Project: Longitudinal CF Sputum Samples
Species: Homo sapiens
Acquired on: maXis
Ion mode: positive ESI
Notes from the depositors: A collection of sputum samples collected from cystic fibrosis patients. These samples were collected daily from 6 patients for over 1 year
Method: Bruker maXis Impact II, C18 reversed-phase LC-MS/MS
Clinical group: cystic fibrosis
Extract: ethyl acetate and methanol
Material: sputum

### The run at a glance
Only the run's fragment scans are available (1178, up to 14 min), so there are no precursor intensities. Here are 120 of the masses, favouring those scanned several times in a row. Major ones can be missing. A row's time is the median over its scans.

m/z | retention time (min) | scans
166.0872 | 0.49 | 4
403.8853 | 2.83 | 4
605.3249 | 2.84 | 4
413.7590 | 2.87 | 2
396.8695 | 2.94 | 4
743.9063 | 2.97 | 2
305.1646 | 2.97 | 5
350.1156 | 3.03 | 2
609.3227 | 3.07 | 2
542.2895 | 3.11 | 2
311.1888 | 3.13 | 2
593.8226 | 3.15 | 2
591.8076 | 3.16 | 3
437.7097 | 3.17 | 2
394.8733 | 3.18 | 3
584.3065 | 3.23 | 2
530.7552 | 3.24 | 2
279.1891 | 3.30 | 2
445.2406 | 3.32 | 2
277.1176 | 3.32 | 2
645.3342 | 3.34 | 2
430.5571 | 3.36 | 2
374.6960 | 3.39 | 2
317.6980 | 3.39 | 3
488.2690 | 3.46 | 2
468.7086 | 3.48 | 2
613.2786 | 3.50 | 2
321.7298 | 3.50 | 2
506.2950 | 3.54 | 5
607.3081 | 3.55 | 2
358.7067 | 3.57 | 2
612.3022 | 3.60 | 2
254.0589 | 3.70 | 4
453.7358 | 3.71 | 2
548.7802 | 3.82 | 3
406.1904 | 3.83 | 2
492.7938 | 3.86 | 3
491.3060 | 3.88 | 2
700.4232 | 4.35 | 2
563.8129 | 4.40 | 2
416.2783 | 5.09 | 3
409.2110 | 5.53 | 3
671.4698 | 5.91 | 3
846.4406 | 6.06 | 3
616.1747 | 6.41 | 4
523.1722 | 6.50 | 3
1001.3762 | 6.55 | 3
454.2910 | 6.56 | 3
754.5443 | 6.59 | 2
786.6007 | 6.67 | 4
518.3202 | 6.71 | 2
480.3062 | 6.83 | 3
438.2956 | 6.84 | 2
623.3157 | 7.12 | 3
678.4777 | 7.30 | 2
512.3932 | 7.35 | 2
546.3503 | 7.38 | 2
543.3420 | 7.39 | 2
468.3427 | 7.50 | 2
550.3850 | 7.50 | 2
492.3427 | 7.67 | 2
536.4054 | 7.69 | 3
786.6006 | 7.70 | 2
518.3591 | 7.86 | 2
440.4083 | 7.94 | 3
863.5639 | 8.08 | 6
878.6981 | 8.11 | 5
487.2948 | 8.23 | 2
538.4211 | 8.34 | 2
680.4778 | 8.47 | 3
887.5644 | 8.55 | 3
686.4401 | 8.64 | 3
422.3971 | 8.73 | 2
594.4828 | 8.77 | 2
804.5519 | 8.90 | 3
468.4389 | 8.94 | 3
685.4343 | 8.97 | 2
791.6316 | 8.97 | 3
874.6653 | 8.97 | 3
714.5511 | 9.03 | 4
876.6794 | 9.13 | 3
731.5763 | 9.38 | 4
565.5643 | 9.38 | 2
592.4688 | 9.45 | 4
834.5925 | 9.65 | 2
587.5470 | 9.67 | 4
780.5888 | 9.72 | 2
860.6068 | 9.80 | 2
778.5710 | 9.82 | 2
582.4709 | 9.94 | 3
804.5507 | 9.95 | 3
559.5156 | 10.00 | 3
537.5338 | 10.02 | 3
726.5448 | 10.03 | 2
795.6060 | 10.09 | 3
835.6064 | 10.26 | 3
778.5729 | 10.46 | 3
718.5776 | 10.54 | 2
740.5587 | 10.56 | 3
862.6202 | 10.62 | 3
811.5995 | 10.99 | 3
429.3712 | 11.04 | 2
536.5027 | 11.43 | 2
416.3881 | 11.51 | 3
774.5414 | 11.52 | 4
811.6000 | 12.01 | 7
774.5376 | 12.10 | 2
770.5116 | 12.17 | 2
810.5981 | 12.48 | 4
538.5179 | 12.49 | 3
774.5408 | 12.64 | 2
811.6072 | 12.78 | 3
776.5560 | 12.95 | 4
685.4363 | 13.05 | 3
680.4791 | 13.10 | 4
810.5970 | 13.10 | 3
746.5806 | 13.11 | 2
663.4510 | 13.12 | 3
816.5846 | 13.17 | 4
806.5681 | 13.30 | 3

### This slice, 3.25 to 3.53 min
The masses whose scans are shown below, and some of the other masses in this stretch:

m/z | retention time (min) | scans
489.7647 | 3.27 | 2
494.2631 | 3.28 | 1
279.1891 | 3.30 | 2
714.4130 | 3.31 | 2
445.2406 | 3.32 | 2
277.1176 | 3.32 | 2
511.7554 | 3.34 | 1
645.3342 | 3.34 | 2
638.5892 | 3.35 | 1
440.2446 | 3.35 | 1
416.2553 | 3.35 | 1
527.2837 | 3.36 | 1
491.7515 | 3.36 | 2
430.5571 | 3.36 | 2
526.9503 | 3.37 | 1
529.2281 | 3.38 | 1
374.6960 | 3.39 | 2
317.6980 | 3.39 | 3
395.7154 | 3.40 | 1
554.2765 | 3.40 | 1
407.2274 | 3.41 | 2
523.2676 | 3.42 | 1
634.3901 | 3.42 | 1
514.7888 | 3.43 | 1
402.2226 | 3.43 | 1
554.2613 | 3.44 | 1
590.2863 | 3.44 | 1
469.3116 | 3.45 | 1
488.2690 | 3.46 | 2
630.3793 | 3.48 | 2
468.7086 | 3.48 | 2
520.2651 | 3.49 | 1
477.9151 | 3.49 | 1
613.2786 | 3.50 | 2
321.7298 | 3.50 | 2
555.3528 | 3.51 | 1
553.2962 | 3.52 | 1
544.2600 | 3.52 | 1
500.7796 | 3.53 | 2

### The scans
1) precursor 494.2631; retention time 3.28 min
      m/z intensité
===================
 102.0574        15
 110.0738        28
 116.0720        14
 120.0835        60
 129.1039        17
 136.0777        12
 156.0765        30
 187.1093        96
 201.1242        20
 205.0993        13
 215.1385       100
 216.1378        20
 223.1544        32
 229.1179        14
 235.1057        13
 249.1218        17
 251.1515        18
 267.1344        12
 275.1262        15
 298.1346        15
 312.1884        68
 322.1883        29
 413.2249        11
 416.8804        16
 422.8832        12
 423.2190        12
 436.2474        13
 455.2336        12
Best ion formula, uncertain: C28H36N3O5+. (p = 0.55).
Annotated peaks:
156.0765 C6H10N3O2+
201.1242 C9H17N2O3+
215.1385 C10H19N2O3+
216.1378 C14H18NO+
223.1544 C10H23O5+
229.1179 C10H17N2O4+
251.1515 C14H21NO3+•
267.1344 C13H19N2O4+
275.1262 C14H17N3O3+•
298.1346 C22H18O+•
312.1884 C24H24+•
322.1883 C17H26N2O4+•
413.2249 C27H29N2O2+
423.2190 C26H31O5+ loss of C2H5N3
436.2474 C27H34NO4+ loss of CH2N2O

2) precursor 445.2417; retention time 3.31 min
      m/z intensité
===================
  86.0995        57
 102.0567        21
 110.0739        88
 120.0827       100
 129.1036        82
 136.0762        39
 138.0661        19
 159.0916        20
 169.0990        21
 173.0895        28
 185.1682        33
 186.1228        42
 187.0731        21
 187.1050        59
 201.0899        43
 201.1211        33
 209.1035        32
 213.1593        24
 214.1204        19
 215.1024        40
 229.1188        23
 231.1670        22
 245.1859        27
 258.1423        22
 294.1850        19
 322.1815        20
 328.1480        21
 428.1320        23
Small ions: 159.0916 C10H11N2+, 138.0661 C6H8N3O+, 136.0762 C8H10NO+. No confident formula. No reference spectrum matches.

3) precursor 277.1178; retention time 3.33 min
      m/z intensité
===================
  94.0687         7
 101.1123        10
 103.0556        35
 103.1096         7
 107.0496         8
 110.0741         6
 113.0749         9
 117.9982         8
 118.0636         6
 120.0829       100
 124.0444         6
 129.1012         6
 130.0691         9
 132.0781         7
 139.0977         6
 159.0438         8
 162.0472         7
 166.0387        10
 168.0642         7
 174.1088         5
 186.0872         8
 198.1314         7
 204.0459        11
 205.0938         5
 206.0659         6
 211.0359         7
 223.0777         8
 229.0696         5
Best ion formula, uncertain: C14H17N2O4+. Some main peaks are unassigned, so the spectrum may be mixed.

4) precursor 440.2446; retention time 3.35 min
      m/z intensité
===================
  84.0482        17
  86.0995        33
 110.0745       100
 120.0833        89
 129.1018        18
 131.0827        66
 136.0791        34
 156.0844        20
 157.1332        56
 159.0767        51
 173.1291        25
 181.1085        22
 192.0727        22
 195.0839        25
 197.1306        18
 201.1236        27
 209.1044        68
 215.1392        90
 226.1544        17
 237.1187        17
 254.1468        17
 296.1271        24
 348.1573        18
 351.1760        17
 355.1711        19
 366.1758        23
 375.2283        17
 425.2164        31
Small ions: 159.0767 C6H11N2O3+. No confident formula. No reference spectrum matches.

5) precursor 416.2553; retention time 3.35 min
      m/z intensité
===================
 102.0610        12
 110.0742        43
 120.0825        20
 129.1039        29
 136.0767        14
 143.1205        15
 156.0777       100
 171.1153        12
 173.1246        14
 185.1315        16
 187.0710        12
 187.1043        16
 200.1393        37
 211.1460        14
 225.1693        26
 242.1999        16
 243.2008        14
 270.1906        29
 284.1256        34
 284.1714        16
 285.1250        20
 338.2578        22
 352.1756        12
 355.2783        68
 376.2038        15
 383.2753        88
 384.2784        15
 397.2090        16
No confident formula. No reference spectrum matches.

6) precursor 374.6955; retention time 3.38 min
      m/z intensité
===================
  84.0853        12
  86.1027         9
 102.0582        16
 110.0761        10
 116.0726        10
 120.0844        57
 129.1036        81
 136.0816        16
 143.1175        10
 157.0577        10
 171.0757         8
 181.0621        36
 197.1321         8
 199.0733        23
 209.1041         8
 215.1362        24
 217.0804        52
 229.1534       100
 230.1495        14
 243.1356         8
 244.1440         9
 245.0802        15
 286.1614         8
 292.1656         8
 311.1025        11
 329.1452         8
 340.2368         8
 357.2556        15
Small ions: 171.0757 C7H11N2O3+. No confident formula. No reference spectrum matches.

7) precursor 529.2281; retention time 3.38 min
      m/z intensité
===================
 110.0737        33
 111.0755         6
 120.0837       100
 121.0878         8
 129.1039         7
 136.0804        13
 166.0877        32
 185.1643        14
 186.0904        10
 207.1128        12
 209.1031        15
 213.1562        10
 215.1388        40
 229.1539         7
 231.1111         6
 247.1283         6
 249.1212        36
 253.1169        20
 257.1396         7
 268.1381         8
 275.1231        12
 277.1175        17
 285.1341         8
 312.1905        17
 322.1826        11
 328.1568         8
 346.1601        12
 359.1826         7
C26H33N4O8+; most likely C26H32N4O8 as [M+H]+. No structure assigned. A better scan would help confirm this. (p = 0.83).
Chance of each structure for C26H32N4O8 [M+H]+:
NC(Cc1ccccc1)C(=O)NC(CCC(=O)O)C(=O)NC(CO)C(=O)NC(Cc1ccccc1)C(=O)O (in silico) 15%
something else 85%
Annotated peaks:
185.1643 C10H21N2O+
207.1128 C11H15N2O2+
215.1388 C10H19N2O3+
229.1539 C11H21N2O3+
247.1283 C10H19N2O5+
253.1169 C12H17N2O4+
275.1231 C11H19N2O6+
277.1175 C14H17N2O4+
312.1905 C15H26N3O4+
346.1601 C14H24N3O7+
359.1826 C16H27N2O7+

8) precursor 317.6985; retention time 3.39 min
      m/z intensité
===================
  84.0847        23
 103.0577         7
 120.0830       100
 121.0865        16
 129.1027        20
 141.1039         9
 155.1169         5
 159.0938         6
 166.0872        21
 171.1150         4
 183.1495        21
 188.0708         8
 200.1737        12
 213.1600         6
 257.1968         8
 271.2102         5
No confident formula. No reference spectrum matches.

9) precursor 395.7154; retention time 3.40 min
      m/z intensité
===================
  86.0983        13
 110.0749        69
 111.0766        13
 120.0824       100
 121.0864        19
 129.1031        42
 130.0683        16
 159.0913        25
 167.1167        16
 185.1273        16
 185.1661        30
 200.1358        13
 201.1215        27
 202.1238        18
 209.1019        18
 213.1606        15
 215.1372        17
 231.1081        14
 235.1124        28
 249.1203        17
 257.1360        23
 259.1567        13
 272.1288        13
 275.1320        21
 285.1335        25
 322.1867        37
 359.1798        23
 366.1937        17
Small ions: 159.0913 C10H11N2+, 129.1031 C6H13N2O+. No confident formula. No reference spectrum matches.

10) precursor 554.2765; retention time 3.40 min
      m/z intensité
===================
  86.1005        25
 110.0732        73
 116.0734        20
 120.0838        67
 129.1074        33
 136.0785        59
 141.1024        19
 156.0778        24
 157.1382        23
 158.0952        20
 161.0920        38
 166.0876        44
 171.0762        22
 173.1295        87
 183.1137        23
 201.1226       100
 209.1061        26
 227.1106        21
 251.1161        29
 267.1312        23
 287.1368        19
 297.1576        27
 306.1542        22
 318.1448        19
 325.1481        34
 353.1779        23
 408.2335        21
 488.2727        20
Best ion formula, uncertain: C25H40N5O9+. A better scan would help confirm this. (p = 0.69).
Chance of each structure for C25H39N5O9 [M+H]+:
CC(C)CC(NC(=O)C(NC(=O)C(Cc1ccc(O)cc1)NC(=O)C(N)CO)C(C)O)C(=O)NC(C)C(=O)O 4%
CC(C)C(NC(=O)C(NC(=O)C(N)CO)C(C)O)C(=O)NC(C(=O)NC(Cc1ccccc1)C(=O)O)C(C)O (in silico) 4%
CC(C)CC(NC(=O)C(CO)NC(=O)C(N)Cc1ccccc1)C(=O)NC(CO)C(=O)NC(C(=O)O)C(C)O 3%
something else 89%
Annotated peaks:
141.1024 C7H13N2O+
161.0920 C6H13N2O3+
171.0762 C7H11N2O3+
173.1295 C8H17N2O2+
183.1137 C9H15N2O2+
201.1226 C9H17N2O3+
306.1542 C13H24NO7+
318.1448 C16H20N3O4+
408.2335 C17H34N3O8+
488.2727 C21H38N5O8+ loss of C4H2O

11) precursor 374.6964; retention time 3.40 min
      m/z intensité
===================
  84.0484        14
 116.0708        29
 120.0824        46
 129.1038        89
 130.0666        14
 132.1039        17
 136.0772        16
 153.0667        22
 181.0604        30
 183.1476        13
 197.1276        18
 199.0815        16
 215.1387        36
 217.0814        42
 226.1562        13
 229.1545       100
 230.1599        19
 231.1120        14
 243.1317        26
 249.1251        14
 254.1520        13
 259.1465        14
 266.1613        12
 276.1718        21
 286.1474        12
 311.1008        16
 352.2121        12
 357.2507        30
Small ions: 116.0708 C5H10NO2+. No confident formula. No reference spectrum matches.

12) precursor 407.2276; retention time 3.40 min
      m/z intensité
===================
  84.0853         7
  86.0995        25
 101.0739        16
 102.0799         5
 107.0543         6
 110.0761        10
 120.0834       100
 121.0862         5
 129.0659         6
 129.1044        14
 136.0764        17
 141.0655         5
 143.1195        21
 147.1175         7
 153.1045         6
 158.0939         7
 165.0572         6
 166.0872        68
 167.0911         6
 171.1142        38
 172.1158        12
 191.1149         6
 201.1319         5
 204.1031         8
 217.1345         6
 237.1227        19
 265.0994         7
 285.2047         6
C20H31N4O5+; most likely C20H30N4O5 as [M+H]+. No structure assigned. Some main peaks are unassigned, so the spectrum may be mixed.

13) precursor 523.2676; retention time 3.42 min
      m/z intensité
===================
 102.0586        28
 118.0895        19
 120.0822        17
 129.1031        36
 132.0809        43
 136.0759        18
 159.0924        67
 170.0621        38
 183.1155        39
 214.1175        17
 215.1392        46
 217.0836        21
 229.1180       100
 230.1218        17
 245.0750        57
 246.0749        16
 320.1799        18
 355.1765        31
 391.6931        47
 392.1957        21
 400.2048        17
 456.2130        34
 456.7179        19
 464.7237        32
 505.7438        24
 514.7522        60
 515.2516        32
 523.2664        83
Small ions: 136.0759 C8H10NO+, 132.0809 C9H10N+, 129.1031 C6H13N2O+. No confident formula. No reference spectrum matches.

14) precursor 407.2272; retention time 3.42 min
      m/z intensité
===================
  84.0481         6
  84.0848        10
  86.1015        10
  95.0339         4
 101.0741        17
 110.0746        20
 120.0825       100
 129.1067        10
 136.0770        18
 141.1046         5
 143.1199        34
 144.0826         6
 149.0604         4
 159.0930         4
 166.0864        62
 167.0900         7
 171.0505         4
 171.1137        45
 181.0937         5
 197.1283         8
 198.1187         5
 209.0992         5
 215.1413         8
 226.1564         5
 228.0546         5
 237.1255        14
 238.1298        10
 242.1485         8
C20H31N4O5+; most likely C20H30N4O5 as [M+H]+. No structure assigned. Some main peaks are unassigned, so the spectrum may be mixed.

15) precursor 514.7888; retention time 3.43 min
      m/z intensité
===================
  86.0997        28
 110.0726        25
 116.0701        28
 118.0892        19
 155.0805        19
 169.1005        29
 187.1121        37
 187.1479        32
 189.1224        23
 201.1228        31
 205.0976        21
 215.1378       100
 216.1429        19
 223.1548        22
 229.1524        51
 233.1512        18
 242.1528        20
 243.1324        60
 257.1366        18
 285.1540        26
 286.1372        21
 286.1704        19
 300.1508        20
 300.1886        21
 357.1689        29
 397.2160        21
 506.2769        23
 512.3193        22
Small ions: 169.1005 C13H13+, 116.0701 C5H10NO2+. No confident formula. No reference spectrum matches.

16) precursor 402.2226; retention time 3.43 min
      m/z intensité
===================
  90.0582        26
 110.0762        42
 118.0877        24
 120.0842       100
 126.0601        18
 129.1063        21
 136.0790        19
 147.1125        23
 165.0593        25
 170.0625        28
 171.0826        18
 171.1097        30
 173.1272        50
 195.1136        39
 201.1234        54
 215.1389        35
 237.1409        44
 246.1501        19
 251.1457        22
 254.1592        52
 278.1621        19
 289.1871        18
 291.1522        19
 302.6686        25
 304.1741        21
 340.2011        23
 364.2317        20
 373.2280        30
Best ion formula, uncertain: C18H32N3O7+. A better scan would help confirm this.

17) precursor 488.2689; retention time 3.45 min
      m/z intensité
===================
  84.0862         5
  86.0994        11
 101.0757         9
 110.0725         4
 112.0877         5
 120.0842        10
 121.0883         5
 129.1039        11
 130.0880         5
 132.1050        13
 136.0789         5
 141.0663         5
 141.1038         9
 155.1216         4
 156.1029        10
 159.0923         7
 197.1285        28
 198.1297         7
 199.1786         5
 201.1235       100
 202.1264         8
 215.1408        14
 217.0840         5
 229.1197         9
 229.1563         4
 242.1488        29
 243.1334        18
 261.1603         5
C21H38N5O8+; most likely C21H37N5O8 as [M+H]+. No structure assigned. A better scan would help confirm this. (p = 0.82).
Annotated peaks:
112.0877 C5H10N3+
141.0663 C6H9N2O2+
156.1029 C8H14NO2+
159.0923 C10H11N2+
197.1285 C10H17N2O2+
201.1235 C9H17N2O3+
215.1408 C13H17N3+•
242.1488 C11H20N3O3+
243.1334 C11H19N2O4+
261.1603 C15H21N2O2+

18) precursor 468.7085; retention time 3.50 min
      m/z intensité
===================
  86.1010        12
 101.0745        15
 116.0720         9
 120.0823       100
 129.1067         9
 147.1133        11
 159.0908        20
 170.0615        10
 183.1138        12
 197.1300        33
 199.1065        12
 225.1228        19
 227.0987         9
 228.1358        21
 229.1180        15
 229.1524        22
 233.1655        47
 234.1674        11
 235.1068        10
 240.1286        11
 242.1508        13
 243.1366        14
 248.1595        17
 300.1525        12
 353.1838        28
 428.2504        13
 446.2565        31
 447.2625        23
No confident formula. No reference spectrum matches.

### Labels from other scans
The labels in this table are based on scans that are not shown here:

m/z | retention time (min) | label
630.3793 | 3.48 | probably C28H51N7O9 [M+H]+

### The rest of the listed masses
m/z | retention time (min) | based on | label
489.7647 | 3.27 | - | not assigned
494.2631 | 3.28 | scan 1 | tentatively C28H36N3O5+
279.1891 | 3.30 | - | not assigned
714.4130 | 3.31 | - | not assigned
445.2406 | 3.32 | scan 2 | not assigned
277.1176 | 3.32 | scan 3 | tentatively C14H17N2O4+ (the spectrum may be mixed)
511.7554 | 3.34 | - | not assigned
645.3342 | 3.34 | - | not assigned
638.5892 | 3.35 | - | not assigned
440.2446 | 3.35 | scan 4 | not assigned
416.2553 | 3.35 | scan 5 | not assigned
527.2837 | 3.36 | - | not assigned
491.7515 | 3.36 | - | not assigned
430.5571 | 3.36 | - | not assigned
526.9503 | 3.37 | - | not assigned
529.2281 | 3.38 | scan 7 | probably C26H32N4O8 [M+H]+
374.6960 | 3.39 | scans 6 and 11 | not assigned
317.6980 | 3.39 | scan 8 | not assigned
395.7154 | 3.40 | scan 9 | not assigned
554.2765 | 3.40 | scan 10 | tentatively C25H40N5O9+
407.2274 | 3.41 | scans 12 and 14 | probably C20H30N4O5 [M+H]+ (the spectrum may be mixed)
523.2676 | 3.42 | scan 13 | not assigned
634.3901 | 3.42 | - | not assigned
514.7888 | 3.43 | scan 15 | not assigned
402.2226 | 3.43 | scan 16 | tentatively C18H32N3O7+
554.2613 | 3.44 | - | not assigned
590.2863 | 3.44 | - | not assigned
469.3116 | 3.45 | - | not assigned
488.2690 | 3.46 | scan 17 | probably C21H37N5O8 [M+H]+
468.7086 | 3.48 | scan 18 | not assigned
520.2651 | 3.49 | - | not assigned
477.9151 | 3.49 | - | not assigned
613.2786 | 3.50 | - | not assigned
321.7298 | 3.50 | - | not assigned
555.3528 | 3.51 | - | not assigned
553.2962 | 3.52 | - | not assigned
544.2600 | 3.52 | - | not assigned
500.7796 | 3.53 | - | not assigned